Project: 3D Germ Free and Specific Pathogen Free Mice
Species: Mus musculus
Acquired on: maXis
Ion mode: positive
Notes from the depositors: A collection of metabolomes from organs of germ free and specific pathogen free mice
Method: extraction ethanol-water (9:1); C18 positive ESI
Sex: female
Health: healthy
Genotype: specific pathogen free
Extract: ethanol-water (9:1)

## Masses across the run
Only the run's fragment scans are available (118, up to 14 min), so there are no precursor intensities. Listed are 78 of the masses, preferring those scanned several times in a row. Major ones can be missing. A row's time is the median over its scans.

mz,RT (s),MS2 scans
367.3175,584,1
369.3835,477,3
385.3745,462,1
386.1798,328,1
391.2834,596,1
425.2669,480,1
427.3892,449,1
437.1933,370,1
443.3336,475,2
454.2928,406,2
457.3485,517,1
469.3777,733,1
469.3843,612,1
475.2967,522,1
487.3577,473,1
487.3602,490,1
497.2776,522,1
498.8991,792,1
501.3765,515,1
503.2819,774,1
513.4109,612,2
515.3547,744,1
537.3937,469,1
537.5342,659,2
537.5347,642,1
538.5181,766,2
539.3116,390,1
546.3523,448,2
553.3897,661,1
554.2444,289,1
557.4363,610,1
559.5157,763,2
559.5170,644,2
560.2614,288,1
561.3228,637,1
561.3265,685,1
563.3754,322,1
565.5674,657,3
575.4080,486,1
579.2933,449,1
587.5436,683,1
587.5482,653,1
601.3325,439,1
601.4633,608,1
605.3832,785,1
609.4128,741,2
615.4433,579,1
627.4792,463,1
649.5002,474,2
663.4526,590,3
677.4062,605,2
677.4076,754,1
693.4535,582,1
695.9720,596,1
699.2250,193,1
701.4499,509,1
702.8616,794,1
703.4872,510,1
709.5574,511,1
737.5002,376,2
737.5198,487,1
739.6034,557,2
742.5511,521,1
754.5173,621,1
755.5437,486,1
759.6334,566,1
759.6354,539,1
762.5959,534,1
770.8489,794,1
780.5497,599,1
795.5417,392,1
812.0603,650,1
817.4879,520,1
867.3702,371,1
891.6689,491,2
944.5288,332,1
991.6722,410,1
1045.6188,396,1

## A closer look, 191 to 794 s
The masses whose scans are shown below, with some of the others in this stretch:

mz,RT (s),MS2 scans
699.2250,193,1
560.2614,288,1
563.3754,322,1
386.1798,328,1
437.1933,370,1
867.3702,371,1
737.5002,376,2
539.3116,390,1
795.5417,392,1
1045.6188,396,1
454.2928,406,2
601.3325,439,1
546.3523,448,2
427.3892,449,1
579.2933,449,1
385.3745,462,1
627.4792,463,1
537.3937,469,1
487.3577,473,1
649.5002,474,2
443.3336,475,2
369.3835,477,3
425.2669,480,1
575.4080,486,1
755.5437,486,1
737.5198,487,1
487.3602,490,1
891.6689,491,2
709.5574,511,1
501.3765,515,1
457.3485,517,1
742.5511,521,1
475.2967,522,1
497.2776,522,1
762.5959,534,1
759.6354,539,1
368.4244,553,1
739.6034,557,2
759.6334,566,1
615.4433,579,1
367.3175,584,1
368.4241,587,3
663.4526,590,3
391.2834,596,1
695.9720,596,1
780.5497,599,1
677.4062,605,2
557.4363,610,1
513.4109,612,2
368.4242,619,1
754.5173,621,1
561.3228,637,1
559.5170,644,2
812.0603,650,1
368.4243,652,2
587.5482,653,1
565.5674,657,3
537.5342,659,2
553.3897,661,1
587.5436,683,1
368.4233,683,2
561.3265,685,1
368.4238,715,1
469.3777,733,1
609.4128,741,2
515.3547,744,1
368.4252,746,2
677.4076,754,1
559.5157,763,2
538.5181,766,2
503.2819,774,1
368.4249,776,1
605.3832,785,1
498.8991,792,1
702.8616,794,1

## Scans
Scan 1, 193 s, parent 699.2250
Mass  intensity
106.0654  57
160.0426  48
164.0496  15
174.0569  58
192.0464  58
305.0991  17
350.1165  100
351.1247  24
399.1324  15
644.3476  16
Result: Composition C32H39N6O8S2+; not identified further. Estimated probability 1.00.
Peaks: m/z 192.0464 C8H8N4S+•; m/z 160.0426 C6H10NO2S+; m/z 106.0654 C7H8N+

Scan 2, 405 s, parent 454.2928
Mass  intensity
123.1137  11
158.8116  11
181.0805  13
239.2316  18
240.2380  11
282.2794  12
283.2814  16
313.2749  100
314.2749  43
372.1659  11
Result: Level 3: LPE 16:0 | C21H44NO7P | [M+H]+. The spectrum gives chain length, not branching or attachment site.
Peaks: m/z 313.2749 C19H37O3+; m/z 282.2794 C18H36NO+

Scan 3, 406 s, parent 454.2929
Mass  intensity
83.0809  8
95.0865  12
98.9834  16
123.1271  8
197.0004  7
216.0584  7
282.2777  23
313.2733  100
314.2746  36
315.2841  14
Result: lysophosphatidylethanolamine; LPE 16:0; C21H44NO7P; [M+H]+. Branching and the place of the chain on the backbone are not determined.
Peaks: m/z 313.2733 C19H37O3+; m/z 282.2777 C18H36NO+; m/z 98.9834 H4O4P+

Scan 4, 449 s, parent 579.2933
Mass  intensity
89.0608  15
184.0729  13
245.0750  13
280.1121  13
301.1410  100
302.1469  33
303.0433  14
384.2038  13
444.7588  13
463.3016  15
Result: Ion formula probably C32H44NaO8+. This scan alone may not settle the call.

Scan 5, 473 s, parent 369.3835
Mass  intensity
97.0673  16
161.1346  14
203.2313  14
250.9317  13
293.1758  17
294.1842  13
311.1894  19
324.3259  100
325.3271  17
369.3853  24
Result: Ion formula probably C23H49N2O+. Some main peaks are unassigned, so the spectrum may be mixed.

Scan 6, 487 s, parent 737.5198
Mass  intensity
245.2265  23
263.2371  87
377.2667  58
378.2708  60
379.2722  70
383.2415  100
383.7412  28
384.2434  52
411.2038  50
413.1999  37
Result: Ion formula probably C39H75N2NaO7P+. This ion alone may not settle the call. Estimated probability 0.71.
Peaks: m/z 411.2038 C18H33N2NaO5P+; m/z 263.2371 C18H31O+; m/z 245.2265 C18H29+

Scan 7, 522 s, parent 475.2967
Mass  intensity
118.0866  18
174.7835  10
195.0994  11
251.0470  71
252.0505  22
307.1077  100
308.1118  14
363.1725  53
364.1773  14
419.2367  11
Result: Ion C28H44O4P+, likely [M+H]+ of C28H43O4P; structure open. Estimated probability 0.75. Class: Organic phosphoric acids and derivatives.
Structure candidates for C28H43O4P [M+H]+, most likely first: CC(C)(C)CC(C)(C)c1ccc(OP(=O)(O)Oc2ccc(C(C)(C)CC(C)(C)C)cc2)cc1 (30%); bis(2,4-ditert-butylphenyl) hydrogen phosphate, CC(C)(C)c1ccc(OP(=O)(O)Oc2ccc(C(C)(C)C)cc2C(C)(C)C)c(C(C)(C)C)c1 (13%); bis(4-tert-butylphenyl) 2-ethylhexyl phosphate, CCCCC(CC)COP(=O)(Oc1ccc(C(C)(C)C)cc1)Oc1ccc(C(C)(C)C)cc1 (6%); something else (51%)
Peaks: m/z 419.2367 C24H36O4P+; m/z 363.1725 C20H28O4P+; m/z 307.1077 C16H20O4P+; m/z 251.0470 C12H12O4P+

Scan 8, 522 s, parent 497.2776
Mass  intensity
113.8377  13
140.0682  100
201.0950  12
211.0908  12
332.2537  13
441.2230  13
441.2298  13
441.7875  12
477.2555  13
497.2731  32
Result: Appears at about the same time as scan 7, and together they fit one molecule, C28H43O4P, as [M+H]+ there and [M+Na]+ here. The ion is then C28H43NaO4P+.

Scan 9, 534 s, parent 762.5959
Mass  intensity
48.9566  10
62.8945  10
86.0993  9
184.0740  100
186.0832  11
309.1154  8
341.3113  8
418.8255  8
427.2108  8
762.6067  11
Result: Fragments are those of a phosphatidylcholine. Mass fits PC 34:0, C42H84NO8P, as [M+H]+. Only the total of carbons and double bonds is known.
Peaks: m/z 762.6067 precursor; m/z 184.0740 C5H15NO4P+

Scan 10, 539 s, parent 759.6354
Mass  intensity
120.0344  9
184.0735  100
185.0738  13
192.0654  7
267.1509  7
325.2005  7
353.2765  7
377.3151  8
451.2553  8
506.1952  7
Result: Lipid: SM 38:1;O2 (C43H87N2O6P, [M+H]+).
Peaks: m/z 377.3151 C23H41N2O2+; m/z 192.0654 C10H10NO3+; m/z 184.0735 C5H15NO4P+

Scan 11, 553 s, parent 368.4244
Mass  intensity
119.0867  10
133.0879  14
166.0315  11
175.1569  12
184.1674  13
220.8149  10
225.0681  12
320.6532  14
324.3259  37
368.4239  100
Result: Ion formula probably C25H54N+. Some main peaks are unassigned, so the spectrum may be mixed.

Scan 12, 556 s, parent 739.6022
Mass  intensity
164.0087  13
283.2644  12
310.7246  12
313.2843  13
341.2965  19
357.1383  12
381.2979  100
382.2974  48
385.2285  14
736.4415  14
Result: Composition C42H84NaO8+; not identified further. This scan alone may not settle the call. Some main peaks are unassigned, so the spectrum may be mixed.

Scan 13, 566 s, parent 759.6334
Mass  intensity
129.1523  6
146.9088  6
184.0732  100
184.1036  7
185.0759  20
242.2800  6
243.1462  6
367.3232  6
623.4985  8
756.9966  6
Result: [M+H]+ of SM 38:1;O2, C43H87N2O6P (rule-based lipid annotation).
Peaks: m/z 243.1462 C8H24N2O4P+; m/z 184.0732 C5H15NO4P+

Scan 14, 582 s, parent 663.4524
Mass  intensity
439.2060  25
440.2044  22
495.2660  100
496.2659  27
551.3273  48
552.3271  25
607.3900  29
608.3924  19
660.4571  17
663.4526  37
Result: Tentatively Tris(2,4-di-tert-butylphenyl)phosphate, CC(C)(C)c1ccc(OP(=O)(Oc2ccc(C(C)(C)C)cc2C(C)(C)C)Oc2ccc(C(C)(C)C)cc2C(C)(C)C)c(C(C)(C)C)c1 or a related isomer (C42H63O4P, [M+H]+).

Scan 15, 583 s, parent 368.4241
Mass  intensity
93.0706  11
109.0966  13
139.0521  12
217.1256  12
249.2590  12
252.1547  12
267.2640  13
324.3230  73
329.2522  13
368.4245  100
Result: Ion formula probably C25H54N+. This scan alone may not settle the call. Some main peaks are unassigned, so the spectrum may be mixed.

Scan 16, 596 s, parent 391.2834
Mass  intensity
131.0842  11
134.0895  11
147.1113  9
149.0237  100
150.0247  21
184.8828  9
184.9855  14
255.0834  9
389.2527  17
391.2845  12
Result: Ion C24H39O4+, likely [M+H]+ of C24H38O4; structure open. Estimated probability 0.84. Class: Benzene and substituted derivatives.
Peaks: m/z 391.2845 precursor; m/z 149.0237 C8H5O3+

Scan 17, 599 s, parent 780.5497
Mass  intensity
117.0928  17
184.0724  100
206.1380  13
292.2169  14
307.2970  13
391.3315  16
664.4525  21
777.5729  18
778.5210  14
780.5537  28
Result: Lipid: PC 36:5 (C44H78NO8P, [M+H]+).
Peaks: m/z 780.5537 precursor; m/z 664.4525 C41H63NO4P+; m/z 391.3315 C22H48O3P+; m/z 206.1380 C9H20NO4+; m/z 184.0724 C5H15NO4P+

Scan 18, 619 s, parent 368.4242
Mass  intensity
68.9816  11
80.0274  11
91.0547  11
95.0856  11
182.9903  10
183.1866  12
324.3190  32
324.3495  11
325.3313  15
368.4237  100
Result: Ion formula probably C25H54N+. This scan alone may not settle the call.

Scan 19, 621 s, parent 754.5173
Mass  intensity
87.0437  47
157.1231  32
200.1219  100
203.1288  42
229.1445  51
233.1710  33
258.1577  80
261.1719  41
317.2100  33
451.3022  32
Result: Fragments with one fitting formula: 157.1231 C9H17O2+, 87.0437 C4H7O2+.

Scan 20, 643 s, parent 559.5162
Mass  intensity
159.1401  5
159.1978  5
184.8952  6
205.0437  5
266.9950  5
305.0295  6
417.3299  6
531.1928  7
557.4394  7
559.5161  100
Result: Ion formula probably C34H68N2NaO2+. This ion alone may not settle the call.

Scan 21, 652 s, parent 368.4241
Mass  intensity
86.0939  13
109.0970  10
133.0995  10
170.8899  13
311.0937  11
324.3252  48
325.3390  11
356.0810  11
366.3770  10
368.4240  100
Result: Ion formula probably C25H54N+. This scan alone may not settle the call. Some main peaks are unassigned, so the spectrum may be mixed.

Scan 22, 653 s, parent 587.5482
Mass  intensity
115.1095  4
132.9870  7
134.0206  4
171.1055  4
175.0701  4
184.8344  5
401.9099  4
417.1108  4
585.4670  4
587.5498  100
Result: Ion formula probably C36H72N2NaO2+. This ion alone may not settle the call.

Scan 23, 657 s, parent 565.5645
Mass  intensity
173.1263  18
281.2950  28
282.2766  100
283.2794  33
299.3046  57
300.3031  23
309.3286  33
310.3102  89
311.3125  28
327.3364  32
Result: Ion formula probably C36H73N2O2+. Some main peaks are unassigned, so the spectrum may be mixed.

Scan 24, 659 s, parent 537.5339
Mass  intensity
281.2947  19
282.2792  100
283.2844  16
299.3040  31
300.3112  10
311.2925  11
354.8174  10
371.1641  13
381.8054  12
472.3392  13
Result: Ion formula probably C34H69N2O2+. Estimated probability 0.82. Class: Fatty Acyls.
Structure candidates for C34H68N2O2 [M+H]+, most likely first: N-[2-(hexadecanoylamino)ethyl]hexadecanamide, CCCCCCCCCCCCCCCC(=O)NCCNC(=O)CCCCCCCCCCCCCCC (31%); 2-hexyl-N-[2-(2-hexyldecanoylamino)ethyl]decanamide, CCCCCCCCC(CCCCCC)C(=O)NCCNC(=O)C(CCCCCC)CCCCCCCC (5%); something else (64%)
Peaks: m/z 311.2925 C20H39O2+; m/z 299.3040 C18H39N2O+; m/z 282.2792 C18H36NO+; m/z 281.2947 C18H37N2+

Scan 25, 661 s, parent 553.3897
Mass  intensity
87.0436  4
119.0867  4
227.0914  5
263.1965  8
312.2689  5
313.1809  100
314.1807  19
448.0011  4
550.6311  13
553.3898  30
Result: Ion formula probably C30H58NaO5S+. This scan alone may not settle the call. Estimated probability 0.67.
Structure candidates for C30H58O5S [M+Na]+, most likely first: Didodecyl 3,3'-sulphinylbispropionate, CCCCCCCCCCCCOC(=O)CC[S+]([O-])CCC(=O)OCCCCCCCCCCCC (24%); something else (76%)
Peaks: m/z 553.3898 precursor; m/z 313.1809 C15H30NaO3S+; m/z 263.1965 C15H28NaO2+; m/z 87.0436 C4H7O2+

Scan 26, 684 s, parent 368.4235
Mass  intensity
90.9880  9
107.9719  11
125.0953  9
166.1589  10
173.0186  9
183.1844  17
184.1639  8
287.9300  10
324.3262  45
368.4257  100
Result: Ion formula probably C25H54N+. This scan alone may not settle the call.

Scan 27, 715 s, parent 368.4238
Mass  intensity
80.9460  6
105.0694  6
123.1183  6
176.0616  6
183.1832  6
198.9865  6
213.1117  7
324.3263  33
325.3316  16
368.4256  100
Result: Ion formula probably C25H54N+. This scan alone may not settle the call.

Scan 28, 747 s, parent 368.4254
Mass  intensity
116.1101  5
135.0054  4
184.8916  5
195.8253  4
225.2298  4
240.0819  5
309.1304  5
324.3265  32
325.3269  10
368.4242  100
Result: Ion formula probably C25H54N+. This scan alone may not settle the call.

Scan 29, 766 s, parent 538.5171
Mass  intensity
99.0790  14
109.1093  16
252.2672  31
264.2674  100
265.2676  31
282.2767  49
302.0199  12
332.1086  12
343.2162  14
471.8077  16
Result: Fragments are those of a ceramide. Mass fits Cer 18:1;O2/16:0, C34H67NO3, as [M+H]+.
Peaks: m/z 264.2674 C18H34N+; m/z 252.2672 C17H34N+

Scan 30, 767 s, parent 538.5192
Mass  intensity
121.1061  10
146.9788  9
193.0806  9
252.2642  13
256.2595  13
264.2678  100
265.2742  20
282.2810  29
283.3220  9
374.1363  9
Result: Lipid: Cer 18:1;O2/16:0 (C34H67NO3, [M+H]+). Double-bond positions are not determined.
Peaks: m/z 264.2678 C18H34N+

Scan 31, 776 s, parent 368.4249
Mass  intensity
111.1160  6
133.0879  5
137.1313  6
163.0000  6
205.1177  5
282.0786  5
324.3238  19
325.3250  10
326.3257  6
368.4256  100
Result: Ion formula probably C25H54N+.

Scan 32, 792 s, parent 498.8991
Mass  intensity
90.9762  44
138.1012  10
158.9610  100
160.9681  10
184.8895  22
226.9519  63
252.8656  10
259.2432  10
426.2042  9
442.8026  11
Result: Likely salt cluster ion. Estimated probability 0.80.

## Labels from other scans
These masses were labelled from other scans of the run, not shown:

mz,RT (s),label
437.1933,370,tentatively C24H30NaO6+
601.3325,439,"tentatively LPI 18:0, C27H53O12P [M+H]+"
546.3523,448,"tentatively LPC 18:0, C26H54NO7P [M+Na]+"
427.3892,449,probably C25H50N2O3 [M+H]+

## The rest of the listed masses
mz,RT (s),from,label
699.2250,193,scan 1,C32H39N6O8S2+
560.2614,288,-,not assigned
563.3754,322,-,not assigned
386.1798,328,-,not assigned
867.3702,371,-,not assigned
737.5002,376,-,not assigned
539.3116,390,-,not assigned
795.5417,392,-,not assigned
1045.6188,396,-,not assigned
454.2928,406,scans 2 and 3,"LPE 16:0, C21H44NO7P [M+H]+"
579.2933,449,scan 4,tentatively C32H44NaO8+
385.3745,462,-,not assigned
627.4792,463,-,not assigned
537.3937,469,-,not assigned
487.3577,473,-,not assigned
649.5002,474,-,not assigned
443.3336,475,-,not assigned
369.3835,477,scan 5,tentatively C23H49N2O+ (the spectrum may be mixed)
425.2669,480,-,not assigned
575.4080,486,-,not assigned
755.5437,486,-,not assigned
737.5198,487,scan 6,tentatively C39H75N2NaO7P+
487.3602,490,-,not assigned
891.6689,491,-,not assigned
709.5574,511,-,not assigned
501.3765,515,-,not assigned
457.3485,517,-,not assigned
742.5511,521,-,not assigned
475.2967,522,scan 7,probably C28H43O4P [M+H]+
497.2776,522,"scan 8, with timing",probably [M+Na]+ of the molecule that gives 475.2967 (C28H43O4P)
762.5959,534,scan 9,"PC 34:0, C42H84NO8P [M+H]+"
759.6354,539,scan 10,"SM 38:1;O2, C43H87N2O6P [M+H]+"
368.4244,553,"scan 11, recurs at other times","tentatively C25H54N+ (the spectrum may be mixed) (perhaps background, or a peak's tail)"
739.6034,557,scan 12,probably C42H84NaO8+ (the spectrum may be mixed)
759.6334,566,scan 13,"SM 38:1;O2, C43H87N2O6P [M+H]+"
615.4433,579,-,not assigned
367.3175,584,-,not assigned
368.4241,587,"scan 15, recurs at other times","tentatively C25H54N+ (the spectrum may be mixed) (perhaps background, or a peak's tail)"
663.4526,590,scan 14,"tentatively Tris(2,4-di-tert-butylphenyl)phosphate or an isomer, C42H63O4P [M+H]+, usually a lab contaminant"
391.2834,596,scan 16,probably C24H38O4 [M+H]+
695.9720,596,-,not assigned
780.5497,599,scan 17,"PC 36:5, C44H78NO8P [M+H]+"
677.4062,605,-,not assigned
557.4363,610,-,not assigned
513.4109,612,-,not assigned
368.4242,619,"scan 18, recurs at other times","tentatively C25H54N+ (perhaps background, or a peak's tail)"
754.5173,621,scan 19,not assigned
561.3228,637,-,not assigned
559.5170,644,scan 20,tentatively C34H68N2NaO2+
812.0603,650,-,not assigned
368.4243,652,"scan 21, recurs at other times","tentatively C25H54N+ (the spectrum may be mixed) (perhaps background, or a peak's tail)"
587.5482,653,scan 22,tentatively C36H72N2NaO2+
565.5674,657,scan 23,tentatively C36H73N2O2+ (the spectrum may be mixed)
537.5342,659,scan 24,tentatively C34H69N2O2+
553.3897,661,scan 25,tentatively C30H58NaO5S+
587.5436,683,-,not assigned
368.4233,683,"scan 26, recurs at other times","tentatively C25H54N+ (perhaps background, or a peak's tail)"
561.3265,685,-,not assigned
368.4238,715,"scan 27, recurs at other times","tentatively C25H54N+ (perhaps background, or a peak's tail)"
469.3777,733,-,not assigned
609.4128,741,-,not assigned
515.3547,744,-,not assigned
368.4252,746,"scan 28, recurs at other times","tentatively C25H54N+ (perhaps background, or a peak's tail)"
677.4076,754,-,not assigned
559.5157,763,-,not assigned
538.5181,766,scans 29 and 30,"Cer 18:1;O2/16:0, C34H67NO3 [M+H]+"
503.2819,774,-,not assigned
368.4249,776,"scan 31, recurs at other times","tentatively C25H54N+ (perhaps background, or a peak's tail)"
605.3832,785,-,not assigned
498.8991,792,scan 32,probably a salt cluster ion
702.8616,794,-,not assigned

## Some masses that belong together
- At 522 s, 2 masses probably come from one molecule, C28H43O4P: 475.2967 [M+H]+ and 497.2776 [M+Na]+.